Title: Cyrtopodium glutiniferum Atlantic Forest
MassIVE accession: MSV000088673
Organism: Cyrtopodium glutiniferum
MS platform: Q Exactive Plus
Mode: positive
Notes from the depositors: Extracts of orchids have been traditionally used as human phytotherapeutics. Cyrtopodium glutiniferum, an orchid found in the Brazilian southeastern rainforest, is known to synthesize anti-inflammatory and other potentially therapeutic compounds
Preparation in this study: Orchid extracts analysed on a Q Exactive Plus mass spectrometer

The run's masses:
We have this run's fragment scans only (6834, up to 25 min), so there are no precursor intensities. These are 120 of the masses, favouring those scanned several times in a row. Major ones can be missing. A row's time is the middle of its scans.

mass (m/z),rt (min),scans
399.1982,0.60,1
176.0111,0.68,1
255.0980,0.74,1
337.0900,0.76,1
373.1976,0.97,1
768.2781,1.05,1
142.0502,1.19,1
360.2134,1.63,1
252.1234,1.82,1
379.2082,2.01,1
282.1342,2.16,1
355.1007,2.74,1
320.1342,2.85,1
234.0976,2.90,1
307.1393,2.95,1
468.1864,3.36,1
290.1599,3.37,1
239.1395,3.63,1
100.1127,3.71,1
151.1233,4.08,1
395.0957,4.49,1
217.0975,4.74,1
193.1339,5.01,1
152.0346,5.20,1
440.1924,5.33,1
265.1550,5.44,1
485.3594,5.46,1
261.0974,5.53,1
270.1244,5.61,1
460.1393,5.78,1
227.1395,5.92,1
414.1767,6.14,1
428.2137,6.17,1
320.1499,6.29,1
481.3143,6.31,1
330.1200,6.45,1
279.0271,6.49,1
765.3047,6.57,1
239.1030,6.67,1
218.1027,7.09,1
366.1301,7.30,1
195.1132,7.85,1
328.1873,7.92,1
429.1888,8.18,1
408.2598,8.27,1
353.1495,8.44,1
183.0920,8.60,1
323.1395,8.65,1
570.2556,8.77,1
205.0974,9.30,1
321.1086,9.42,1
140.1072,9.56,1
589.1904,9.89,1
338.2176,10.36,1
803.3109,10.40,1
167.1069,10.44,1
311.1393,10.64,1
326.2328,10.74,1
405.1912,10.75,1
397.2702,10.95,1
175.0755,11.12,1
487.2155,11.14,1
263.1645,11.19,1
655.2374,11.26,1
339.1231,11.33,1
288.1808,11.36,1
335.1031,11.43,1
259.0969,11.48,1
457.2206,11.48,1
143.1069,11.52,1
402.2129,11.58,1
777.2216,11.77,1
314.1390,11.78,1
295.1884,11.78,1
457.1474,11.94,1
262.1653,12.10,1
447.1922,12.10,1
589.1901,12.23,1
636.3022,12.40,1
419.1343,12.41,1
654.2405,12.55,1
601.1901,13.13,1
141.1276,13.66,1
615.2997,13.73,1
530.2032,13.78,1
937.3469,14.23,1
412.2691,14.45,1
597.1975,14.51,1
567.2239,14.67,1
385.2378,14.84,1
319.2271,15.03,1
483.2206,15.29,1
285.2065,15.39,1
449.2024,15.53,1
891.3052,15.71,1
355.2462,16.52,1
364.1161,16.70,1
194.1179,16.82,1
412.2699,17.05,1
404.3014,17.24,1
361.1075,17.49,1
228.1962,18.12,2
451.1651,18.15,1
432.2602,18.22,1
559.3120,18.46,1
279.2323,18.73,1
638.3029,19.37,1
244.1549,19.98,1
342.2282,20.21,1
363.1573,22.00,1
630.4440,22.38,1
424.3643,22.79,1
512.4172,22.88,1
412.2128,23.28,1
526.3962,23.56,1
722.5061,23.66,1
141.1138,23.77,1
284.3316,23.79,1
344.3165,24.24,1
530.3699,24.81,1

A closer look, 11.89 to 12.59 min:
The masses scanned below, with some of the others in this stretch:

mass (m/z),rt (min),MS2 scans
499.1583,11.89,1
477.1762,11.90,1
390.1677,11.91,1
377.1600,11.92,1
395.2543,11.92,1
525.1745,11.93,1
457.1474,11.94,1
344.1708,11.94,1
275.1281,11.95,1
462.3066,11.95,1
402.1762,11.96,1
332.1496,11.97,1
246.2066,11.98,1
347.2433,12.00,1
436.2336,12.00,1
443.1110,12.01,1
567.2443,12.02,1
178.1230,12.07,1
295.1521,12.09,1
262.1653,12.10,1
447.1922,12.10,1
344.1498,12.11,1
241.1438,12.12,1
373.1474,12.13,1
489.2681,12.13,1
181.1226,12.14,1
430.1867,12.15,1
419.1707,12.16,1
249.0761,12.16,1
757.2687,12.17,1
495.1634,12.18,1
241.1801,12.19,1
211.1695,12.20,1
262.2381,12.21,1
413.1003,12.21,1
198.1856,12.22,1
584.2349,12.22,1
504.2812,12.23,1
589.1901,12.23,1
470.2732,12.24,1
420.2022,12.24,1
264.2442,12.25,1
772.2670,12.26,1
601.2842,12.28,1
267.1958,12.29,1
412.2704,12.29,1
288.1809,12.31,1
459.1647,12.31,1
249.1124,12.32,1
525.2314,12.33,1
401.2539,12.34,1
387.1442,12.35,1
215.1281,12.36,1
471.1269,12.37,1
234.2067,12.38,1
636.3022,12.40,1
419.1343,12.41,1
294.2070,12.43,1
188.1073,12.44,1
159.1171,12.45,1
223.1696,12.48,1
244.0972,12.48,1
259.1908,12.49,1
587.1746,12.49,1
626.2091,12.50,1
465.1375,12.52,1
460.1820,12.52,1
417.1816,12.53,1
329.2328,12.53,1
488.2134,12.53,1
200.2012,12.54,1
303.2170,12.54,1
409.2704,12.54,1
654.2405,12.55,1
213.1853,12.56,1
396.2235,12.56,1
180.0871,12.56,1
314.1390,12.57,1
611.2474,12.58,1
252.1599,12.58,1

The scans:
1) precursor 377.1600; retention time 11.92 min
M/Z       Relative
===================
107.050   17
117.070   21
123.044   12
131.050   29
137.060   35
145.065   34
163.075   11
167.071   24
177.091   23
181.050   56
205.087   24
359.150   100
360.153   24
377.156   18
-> Likely formula C20H24O7 ([M+H]+, ion C20H25O7+). Confidence 0.97.
Annotated peaks: 107.050 C7H7O+; 117.070 C9H9+; 123.044 C7H7O2+; 131.050 C9H7O+; 137.060 C8H9O2+; 145.065 C10H9O+; 163.075 C10H11O2+; 167.071 C9H11O3+; 177.091 C11H13O2+; 181.050 C9H9O4+; 205.087 C12H13O3+; 359.150 C20H23O6+ (loss of H2O)

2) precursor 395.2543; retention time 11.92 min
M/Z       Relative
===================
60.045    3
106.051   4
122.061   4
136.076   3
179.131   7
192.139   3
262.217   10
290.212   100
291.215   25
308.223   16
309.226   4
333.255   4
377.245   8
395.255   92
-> Likely formula C21H34N2O5 ([M+H]+, ion C21H35N2O5+). Confidence 0.73.
Annotated peaks: 122.061 C7H8NO+; 262.217 C17H28NO+; 290.212 C18H28NO2+; 308.223 C18H30NO3+ (loss of C3H5NO2); 333.255 C20H33N2O2+ (loss of CH2O3); 377.245 C21H33N2O4+ (loss of H2O); 395.255 precursor

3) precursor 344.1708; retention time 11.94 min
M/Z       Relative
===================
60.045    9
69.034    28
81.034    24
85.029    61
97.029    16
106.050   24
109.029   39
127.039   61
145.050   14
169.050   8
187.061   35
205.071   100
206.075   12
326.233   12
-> Ion formula C16H26NO7+; adduct and structure open. Confidence 1.00.
Annotated peaks: 69.034 C4H5O+; 81.034 C5H5O+; 85.029 C4H5O2+; 97.029 C5H5O2+; 109.029 C6H5O2+; 127.039 C6H7O3+; 145.050 C6H9O4+; 169.050 C8H9O4+; 187.061 C8H11O5+; 205.071 C8H13O6+

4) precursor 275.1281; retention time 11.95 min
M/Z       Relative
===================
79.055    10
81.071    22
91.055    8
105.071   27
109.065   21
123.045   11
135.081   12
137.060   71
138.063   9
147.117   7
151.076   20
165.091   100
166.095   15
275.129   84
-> Likely formula C16H18O4 ([M+H]+, ion C16H19O4+). Confidence 0.99. Likely class: Stilbenes.
Annotated peaks: 79.055 C6H7+; 81.071 C6H9+; 91.055 C7H7+; 105.071 C8H9+; 109.065 C7H9O+; 123.045 C7H7O2+; 135.081 C9H11O+; 137.060 C8H9O2+; 147.117 C11H15+; 151.076 C9H11O2+; 165.091 C10H13O2+; 275.129 precursor

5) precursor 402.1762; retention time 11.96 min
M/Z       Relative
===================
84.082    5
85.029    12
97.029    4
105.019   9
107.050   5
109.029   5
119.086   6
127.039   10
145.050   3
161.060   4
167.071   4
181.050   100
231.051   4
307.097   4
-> Likely formula C18H24O9 ([M+NH4]+, ion C18H28NO9+). Confidence 0.79.
Annotated peaks: 85.029 C4H5O2+; 97.029 C5H5O2+; 105.019 C3H5O4+; 107.050 C7H7O+; 109.029 C6H5O2+; 119.086 C9H11+; 127.039 C6H7O3+; 161.060 C10H9O2+; 181.050 C9H9O4+

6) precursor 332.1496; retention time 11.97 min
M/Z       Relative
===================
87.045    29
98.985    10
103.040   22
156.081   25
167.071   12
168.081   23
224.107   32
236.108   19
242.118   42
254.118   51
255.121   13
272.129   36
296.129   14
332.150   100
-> Likely formula C18H21NO5 ([M+H]+, ion C18H22NO5+). Confidence 0.90.
Annotated peaks: 87.045 C4H7O2+; 103.040 C4H7O3+; 156.081 C11H10N+; 167.071 C9H11O3+; 168.081 C12H10N+; 224.107 C15H14NO+; 236.108 C16H14NO+; 242.118 C15H16NO2+ (loss of C3H6O3); 254.118 C16H16NO2+ (loss of C2H6O3); 272.129 C16H18NO3+ (loss of C2H4O2); 296.129 C18H18NO3+ (loss of 2 H2O); 332.150 precursor

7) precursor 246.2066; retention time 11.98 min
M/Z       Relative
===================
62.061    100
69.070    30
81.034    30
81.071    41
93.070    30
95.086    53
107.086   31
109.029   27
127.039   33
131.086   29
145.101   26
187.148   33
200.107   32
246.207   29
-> Likely formula C13H27NO3 ([M+H]+, ion C13H28NO3+). This scan alone may not settle the call. Confidence 0.70.
Annotated peaks: 62.061 C2H8NO+; 69.070 C5H9+; 81.034 C5H5O+; 81.071 C6H9+; 93.070 C7H9+; 95.086 C7H11+; 107.086 C8H11+; 131.086 C10H11+; 246.207 precursor
Candidates for C13H27NO3 [M+H]+, with the chance of each: CCCCCCCCC(O)CC(=O)NCCO (in silico): 0.06; CC(O)CCCCCCCCC(=O)NCCO (in silico): 0.05; none of these: 0.89

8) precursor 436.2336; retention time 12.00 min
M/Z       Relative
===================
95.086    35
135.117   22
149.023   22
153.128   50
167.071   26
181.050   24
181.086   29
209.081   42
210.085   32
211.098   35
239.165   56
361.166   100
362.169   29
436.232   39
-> Best ion formula, uncertain: C23H34NO7+. Confidence 0.59.
Annotated peaks: 95.086 C7H11+; 135.117 C10H15+; 149.023 C8H5O3+; 153.128 C10H17O+; 167.071 C9H11O3+; 181.050 C9H9O4+; 181.086 C10H13O3+; 209.081 C11H13O4+; 211.098 C11H15O4+; 239.165 C14H23O3+; 361.166 C20H25O6+ (loss of C3H9NO); 436.232 precursor

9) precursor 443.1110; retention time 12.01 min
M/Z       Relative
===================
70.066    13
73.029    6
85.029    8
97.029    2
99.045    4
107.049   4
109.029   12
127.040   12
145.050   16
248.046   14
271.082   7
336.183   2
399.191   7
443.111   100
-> Low-mass fragments fit 145.050 C6H9O4+, 127.040 C6H7O3+, 109.029 C6H5O2+, 107.049 C7H7O+, 99.045 C5H7O2+, 97.029 C5H5O2+, 85.029 C4H5O2+, 73.029 C3H5O2+. No confident formula. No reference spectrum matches.

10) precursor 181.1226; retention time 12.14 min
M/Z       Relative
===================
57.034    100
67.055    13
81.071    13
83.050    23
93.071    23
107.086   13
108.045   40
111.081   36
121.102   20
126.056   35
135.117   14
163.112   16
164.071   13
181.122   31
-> Ion formula C11H17O2+; adduct and structure open. Possibly formed in the source. Confidence 1.00.
Annotated peaks: 57.034 C3H5O+; 67.055 C5H7+; 81.071 C6H9+; 83.050 C5H7O+ (loss of C6H10O); 93.071 C7H9+ (loss of C4H8O2); 107.086 C8H11+ (loss of C3H6O2); 111.081 C7H11O+ (loss of C4H6O); 121.102 C9H13+ (loss of C2H4O2); 135.117 C10H15+ (loss of CH2O2); 163.112 C11H15O+ (loss of H2O); 181.122 precursor

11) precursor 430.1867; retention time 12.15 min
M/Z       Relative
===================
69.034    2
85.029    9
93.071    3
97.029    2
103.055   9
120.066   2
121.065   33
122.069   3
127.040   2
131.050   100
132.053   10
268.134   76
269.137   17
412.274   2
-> Likely formula C23H27NO7 ([M+H]+, ion C23H28NO7+). Confidence 0.99.
Annotated peaks: 85.029 C4H5O2+; 103.055 C8H7+; 121.065 C8H9O+; 131.050 C9H7O+; 268.134 C17H18NO2+
Candidates for C23H27NO7 [M+H]+, with the chance of each: O=C(C=Cc1ccccc1)NCCc1ccc(OC2OC(CO)C(O)C(O)C2O)cc1 (in silico): 0.19; none of these: 0.81

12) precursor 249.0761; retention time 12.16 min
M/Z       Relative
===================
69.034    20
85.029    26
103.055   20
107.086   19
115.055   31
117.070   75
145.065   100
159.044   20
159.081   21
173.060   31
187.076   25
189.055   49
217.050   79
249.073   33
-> Ion formula C13H13O5+; adduct and structure open. Confidence 0.98.
Annotated peaks: 69.034 C4H5O+; 85.029 C4H5O2+; 103.055 C8H7+; 115.055 C9H7+; 117.070 C9H9+; 145.065 C10H9O+; 159.044 C10H7O2+ (loss of C3H6O3); 159.081 C11H11O+ (loss of C2H2O4); 173.060 C11H9O2+ (loss of C2H4O3); 187.076 C12H11O2+ (loss of CH2O3); 217.050 C12H9O4+ (loss of CH4O)

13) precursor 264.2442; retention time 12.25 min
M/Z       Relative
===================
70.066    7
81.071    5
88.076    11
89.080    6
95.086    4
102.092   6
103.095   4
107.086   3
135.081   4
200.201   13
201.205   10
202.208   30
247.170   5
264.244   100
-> Low-mass fragments fit 107.086 C8H11+, 95.086 C7H11+, 81.071 C6H9+, 70.066 C4H8N+. Possible markers: 70.066 (proline immonium). No confident formula. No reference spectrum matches.

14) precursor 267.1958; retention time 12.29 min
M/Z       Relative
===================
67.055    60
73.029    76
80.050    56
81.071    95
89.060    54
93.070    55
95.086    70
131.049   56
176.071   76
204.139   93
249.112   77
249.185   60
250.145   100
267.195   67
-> Precursor loses H2O to 249.185. Low-mass fragments fit 95.086 C7H11+, 93.070 C7H9+, 89.060 C4H9O2+, 81.071 C6H9+. Possible markers: 89.060 (polyethylene glycol unit). No confident formula. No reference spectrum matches.

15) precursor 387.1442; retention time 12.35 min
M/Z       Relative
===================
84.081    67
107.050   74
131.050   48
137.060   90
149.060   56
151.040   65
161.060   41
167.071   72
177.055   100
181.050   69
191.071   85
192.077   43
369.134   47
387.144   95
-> Low-mass fragments fit 107.050 C7H7O+, 84.081 C5H10N+. Possible markers: 84.081 (lysine or pipecolate immonium). No confident formula. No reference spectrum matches.

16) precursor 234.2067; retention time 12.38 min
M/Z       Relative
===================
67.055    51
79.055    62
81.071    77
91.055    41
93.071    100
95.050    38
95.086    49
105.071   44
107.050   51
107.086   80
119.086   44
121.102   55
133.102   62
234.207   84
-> Best ion formula, uncertain: C12H28NO3+. This ion alone may not settle the call. Confidence 0.57.
Annotated peaks: 67.055 C5H7+; 79.055 C6H7+; 81.071 C6H9+; 91.055 C7H7+; 93.071 C7H9+; 95.050 C6H7O+; 95.086 C7H11+; 105.071 C8H9+; 107.086 C8H11+; 119.086 C9H11+; 121.102 C9H13+; 234.207 precursor

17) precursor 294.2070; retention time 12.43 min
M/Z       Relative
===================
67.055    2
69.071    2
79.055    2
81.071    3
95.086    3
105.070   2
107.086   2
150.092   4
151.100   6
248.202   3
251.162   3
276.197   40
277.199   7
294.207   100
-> Likely formula C17H27NO3 ([M+H]+, ion C17H28NO3+). Confidence 0.93.
Annotated peaks: 67.055 C5H7+; 69.071 C5H9+; 79.055 C6H7+; 81.071 C6H9+; 95.086 C7H11+; 105.070 C8H9+; 107.086 C8H11+; 150.092 C9H12NO+; 151.100 C9H13NO+•; 248.202 C16H26NO+ (loss of CH2O2); 276.197 C17H26NO2+ (loss of H2O); 294.207 precursor

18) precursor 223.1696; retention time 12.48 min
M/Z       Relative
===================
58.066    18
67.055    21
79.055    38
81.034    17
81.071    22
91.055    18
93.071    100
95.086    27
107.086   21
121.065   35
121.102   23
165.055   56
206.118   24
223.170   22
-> Ion formula C14H23O2+; adduct and structure open. Confidence 1.00.
Annotated peaks: 67.055 C5H7+; 79.055 C6H7+; 81.034 C5H5O+; 81.071 C6H9+; 91.055 C7H7+; 93.071 C7H9+; 95.086 C7H11+; 107.086 C8H11+; 121.065 C8H9O+; 121.102 C9H13+; 223.170 precursor

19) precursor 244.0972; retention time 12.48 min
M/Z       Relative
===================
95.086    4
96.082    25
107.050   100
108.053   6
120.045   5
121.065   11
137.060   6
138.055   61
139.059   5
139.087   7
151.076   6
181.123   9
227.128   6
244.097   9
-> Likely formula C14H13NO3 ([M+H]+, ion C14H14NO3+). Confidence 0.98.
Annotated peaks: 96.082 C6H10N+; 107.050 C7H7O+; 120.045 C7H6NO+; 121.065 C8H9O+; 137.060 C8H9O2+; 138.055 C7H8NO2+; 151.076 C9H11O2+ (loss of C5H3NO); 244.097 precursor
Candidates for C14H13NO3 [M+H]+, with the chance of each: (4-hydroxyphenyl)methyl 4-aminobenzoate, Nc1ccc(C(=O)OCc2ccc(O)cc2)cc1: 0.05; 4-[(2-hydroxyphenyl)methylamino]benzoic acid, O=C(O)c1ccc(NCc2ccccc2O)cc1: 0.04; 4-[(4-hydroxyphenyl)methylamino]benzoic acid, O=C(O)c1ccc(NCc2ccc(O)cc2)cc1: 0.04; none of these: 0.87

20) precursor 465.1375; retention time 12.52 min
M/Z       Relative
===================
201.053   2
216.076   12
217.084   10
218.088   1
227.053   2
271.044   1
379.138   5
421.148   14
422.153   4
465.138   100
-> Likely formula C20H26O11 ([M+Na]+, ion C20H26NaO11+). Confidence 0.95.
Annotated peaks: 201.053 C10H10NaO3+; 216.076 C11H13NaO3+•; 271.044 C9H12NaO8+; 379.138 C17H24NaO8+ (loss of C3H2O3); 421.148 C19H26NaO9+ (loss of CO2); 465.138 precursor
Candidates for C20H26O11 [M+Na]+, with the chance of each: CC=Cc1cc(OC)c(OC2OC(COC(=O)CC(=O)O)C(O)C(O)C2O)c(OC)c1 (in silico): 0.18; none of these: 0.82

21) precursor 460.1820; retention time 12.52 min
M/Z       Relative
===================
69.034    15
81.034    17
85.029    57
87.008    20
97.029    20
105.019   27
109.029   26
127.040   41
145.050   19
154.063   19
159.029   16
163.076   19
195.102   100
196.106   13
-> Comes out with scan 20, and together they fit one molecule, C20H26O11, as [M+Na]+ there and [M+NH4]+ here. So this ion is probably C20H30NO11+.
Annotated peaks: 69.034 C4H5O+; 81.034 C5H5O+; 85.029 C4H5O2+; 87.008 C3H3O3+; 97.029 C5H5O2+; 105.019 C3H5O4+; 109.029 C6H5O2+; 127.040 C6H7O3+; 145.050 C6H9O4+; 154.063 C8H10O3+•; 159.029 C6H7O5+; 163.076 C10H11O2+; 195.102 C11H15O3+
Candidates for C20H26O11 [M+NH4]+, with the chance of each: C=CCc1cc(OC)c(OC2OC(COC(=O)CC(=O)O)C(O)C(O)C2O)c(OC)c1 (in silico): 0.11; none of these: 0.89

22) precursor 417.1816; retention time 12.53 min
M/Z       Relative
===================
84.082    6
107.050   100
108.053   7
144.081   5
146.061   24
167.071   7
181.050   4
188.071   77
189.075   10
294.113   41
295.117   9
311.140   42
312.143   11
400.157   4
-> Likely formula C25H24N2O4 ([M+H]+, ion C25H25N2O4+). This scan alone may not settle the call. Confidence 0.93.
Annotated peaks: 84.082 C5H10N+; 107.050 C7H7O+; 144.081 C10H10N+; 146.061 C9H8NO+; 167.071 C9H11O3+; 188.071 C11H10NO2+; 294.113 C18H16NO3+; 311.140 C18H19N2O3+

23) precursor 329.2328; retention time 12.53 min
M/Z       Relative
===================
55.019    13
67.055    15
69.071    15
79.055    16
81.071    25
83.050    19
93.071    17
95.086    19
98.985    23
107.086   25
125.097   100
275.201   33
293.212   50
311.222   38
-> Ion formula C18H33O5+; adduct and structure open. Confidence 1.00.
Annotated peaks: 55.019 C3H3O+; 67.055 C5H7+; 69.071 C5H9+; 79.055 C6H7+; 81.071 C6H9+; 83.050 C5H7O+; 93.071 C7H9+; 95.086 C7H11+; 107.086 C8H11+; 125.097 C8H13O+; 275.201 C18H27O2+ (loss of 3 H2O); 293.212 C18H29O3+ (loss of 2 H2O); 311.222 C18H31O4+ (loss of H2O)

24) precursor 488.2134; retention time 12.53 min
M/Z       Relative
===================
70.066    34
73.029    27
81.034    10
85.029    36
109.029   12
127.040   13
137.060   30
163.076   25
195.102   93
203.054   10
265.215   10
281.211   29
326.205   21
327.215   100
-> Low-mass fragments fit 137.060 C8H9O2+, 127.040 C6H7O3+, 109.029 C6H5O2+, 85.029 C4H5O2+, 81.034 C5H5O+. No confident formula. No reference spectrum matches.

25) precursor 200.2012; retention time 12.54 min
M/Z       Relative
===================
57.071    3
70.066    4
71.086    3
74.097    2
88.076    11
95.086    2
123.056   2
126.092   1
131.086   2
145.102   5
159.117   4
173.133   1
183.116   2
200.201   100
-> Likely formula C12H25NO ([M+H]+, ion C12H26NO+). Confidence 0.98.
Annotated peaks: 57.071 C4H9+; 70.066 C4H8N+; 71.086 C5H11+; 74.097 C4H12N+; 88.076 C4H10NO+; 95.086 C7H11+; 200.201 precursor
Candidates for C12H25NO [M+H]+, with the chance of each: 4-octylmorpholine, CCCCCCCCN1CCOCC1: 0.20; none of these: 0.80

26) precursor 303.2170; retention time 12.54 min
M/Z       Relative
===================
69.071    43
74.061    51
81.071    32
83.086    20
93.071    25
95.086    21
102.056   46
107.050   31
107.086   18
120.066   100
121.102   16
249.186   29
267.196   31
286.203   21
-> Likely formula C16H30O5 ([M+H]+, ion C16H31O5+). Confidence 0.77.
Annotated peaks: 69.071 C5H9+; 81.071 C6H9+; 83.086 C6H11+; 93.071 C7H9+; 95.086 C7H11+; 107.050 C7H7O+; 107.086 C8H11+; 121.102 C9H13+; 249.186 C16H25O2+ (loss of 3 H2O); 267.196 C16H27O3+ (loss of 2 H2O)

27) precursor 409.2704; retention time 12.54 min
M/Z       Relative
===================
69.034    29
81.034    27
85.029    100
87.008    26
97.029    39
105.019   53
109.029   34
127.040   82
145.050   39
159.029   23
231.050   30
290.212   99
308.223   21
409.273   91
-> Likely formula C22H36N2O5 ([M+H]+, ion C22H37N2O5+). Confidence 0.91.
Annotated peaks: 69.034 C4H5O+; 81.034 C5H5O+; 85.029 C4H5O2+; 87.008 C3H3O3+; 97.029 C5H5O2+; 105.019 C3H5O4+; 109.029 C6H5O2+; 127.040 C6H7O3+; 145.050 C6H9O4+; 159.029 C6H7O5+; 290.212 C18H28NO2+; 308.223 C18H30NO3+; 409.273 precursor

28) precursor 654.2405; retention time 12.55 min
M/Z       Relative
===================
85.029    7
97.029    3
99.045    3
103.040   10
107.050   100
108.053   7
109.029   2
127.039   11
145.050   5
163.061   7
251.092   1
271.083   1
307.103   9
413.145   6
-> Likely formula C30H36O15 ([M+NH4]+, ion C30H40NO15+). Confidence 0.96.
Annotated peaks: 85.029 C4H5O2+; 103.040 C4H7O3+; 107.050 C7H7O+; 127.039 C6H7O3+; 145.050 C6H9O4+; 163.061 C6H11O5+

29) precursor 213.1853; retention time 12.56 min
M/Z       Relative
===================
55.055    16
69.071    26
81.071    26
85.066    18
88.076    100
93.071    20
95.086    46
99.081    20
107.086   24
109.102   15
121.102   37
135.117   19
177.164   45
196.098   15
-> Precursor loses 2 H2O to 177.164. Low-mass fragments fit 109.102 C8H13+, 99.081 C6H11O+, 95.086 C7H11+, 85.066 C5H9O+, 81.071 C6H9+. No confident formula. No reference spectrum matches.

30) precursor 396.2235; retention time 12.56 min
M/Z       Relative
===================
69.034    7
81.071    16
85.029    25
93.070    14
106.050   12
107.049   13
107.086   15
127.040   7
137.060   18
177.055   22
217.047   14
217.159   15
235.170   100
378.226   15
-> Low-mass fragments fit 127.040 C6H7O3+, 107.086 C8H11+, 107.049 C7H7O+, 106.050 C3H8NO3+, 93.070 C7H9+, 85.029 C4H5O2+, 81.071 C6H9+, 69.034 C4H5O+. No confident formula. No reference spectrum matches.

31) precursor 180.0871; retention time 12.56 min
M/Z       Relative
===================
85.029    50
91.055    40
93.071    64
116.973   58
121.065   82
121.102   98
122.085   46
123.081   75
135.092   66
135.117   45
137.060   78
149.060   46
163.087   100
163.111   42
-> Best ion formula, uncertain: C6H14NO5+. This ion alone may not settle the call. Much of the strong signal is not assigned to this ion.

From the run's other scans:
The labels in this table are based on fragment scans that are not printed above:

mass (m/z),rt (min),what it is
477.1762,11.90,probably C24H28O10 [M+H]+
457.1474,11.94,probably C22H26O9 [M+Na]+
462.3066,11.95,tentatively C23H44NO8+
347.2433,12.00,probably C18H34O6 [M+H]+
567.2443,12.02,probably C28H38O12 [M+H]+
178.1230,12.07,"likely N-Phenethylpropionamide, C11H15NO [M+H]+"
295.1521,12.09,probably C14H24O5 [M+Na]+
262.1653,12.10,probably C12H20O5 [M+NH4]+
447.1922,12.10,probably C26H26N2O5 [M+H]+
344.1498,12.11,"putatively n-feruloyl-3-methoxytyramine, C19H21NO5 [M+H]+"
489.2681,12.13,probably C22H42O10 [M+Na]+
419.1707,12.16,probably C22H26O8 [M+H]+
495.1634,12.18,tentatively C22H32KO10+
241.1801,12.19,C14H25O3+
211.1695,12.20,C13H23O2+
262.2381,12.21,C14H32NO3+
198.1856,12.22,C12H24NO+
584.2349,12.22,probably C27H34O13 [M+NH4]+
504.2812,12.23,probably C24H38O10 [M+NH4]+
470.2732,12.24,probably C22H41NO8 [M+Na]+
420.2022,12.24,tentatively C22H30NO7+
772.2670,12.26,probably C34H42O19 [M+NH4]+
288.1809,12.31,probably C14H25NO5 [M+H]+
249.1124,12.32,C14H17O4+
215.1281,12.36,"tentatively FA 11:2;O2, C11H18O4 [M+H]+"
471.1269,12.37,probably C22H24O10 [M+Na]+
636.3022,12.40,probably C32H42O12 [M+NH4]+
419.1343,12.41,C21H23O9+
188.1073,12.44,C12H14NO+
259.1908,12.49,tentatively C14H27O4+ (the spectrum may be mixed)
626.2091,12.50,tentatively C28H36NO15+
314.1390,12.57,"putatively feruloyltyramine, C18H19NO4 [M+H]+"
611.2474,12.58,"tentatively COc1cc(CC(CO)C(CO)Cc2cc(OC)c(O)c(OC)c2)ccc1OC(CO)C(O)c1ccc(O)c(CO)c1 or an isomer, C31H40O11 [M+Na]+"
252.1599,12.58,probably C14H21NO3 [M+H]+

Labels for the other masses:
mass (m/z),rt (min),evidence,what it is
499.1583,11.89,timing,probably [M+Na]+ of the molecule that gives 477.1762 (C24H28O10)
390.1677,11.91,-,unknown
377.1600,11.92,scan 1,probably C20H24O7 [M+H]+
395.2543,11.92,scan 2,probably C21H34N2O5 [M+H]+
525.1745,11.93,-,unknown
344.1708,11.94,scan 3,C16H26NO7+
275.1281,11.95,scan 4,probably C16H18O4 [M+H]+
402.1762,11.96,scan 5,probably C18H24O9 [M+NH4]+
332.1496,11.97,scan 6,probably C18H21NO5 [M+H]+
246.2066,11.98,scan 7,probably C13H27NO3 [M+H]+
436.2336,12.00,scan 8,tentatively C23H34NO7+
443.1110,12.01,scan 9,unknown
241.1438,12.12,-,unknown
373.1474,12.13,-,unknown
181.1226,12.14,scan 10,C11H17O2+
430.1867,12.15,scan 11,probably C23H27NO7 [M+H]+
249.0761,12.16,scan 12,C13H13O5+
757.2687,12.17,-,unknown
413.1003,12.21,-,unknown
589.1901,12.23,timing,probably [M+Na]+ of the molecule that gives 584.2349 (C27H34O13)
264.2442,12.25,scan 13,unknown
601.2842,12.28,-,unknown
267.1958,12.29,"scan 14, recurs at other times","unknown (perhaps background, or a peak's tail)"
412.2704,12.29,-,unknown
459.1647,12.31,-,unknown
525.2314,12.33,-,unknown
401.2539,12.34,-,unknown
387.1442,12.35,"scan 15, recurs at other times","unknown (perhaps background, or a peak's tail)"
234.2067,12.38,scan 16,tentatively C12H28NO3+
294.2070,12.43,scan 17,probably C17H27NO3 [M+H]+
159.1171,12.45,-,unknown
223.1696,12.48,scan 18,C14H23O2+
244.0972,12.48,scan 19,probably C14H13NO3 [M+H]+
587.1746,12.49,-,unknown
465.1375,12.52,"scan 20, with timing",probably [M+Na]+ of the molecule that gives 460.1820 (C20H26O11)
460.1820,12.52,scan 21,probably C20H26O11 [M+NH4]+
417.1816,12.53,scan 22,probably C25H24N2O4 [M+H]+
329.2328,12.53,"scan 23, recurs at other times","C18H33O5+ (perhaps background, or a peak's tail)"
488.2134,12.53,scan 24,unknown
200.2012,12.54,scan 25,probably C12H25NO [M+H]+
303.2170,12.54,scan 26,probably C16H30O5 [M+H]+
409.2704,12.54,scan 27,probably C22H36N2O5 [M+H]+
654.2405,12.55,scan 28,probably C30H36O15 [M+NH4]+
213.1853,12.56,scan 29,unknown
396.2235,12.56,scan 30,unknown
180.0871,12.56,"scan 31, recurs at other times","tentatively C6H14NO5+ (the spectrum may be mixed) (perhaps background, or a peak's tail)"

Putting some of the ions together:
- At 11.90 min, 2 masses probably come from one molecule, C24H28O10: 477.1762 [M+H]+ and 499.1583 [M+Na]+.
- At 12.22 min, 2 masses probably come from one molecule, C27H34O13: 584.2349 [M+NH4]+ and 589.1901 [M+Na]+.
- At 12.52 min, 2 masses probably come from one molecule, C20H26O11: 460.1820 [M+NH4]+ and 465.1375 [M+Na]+.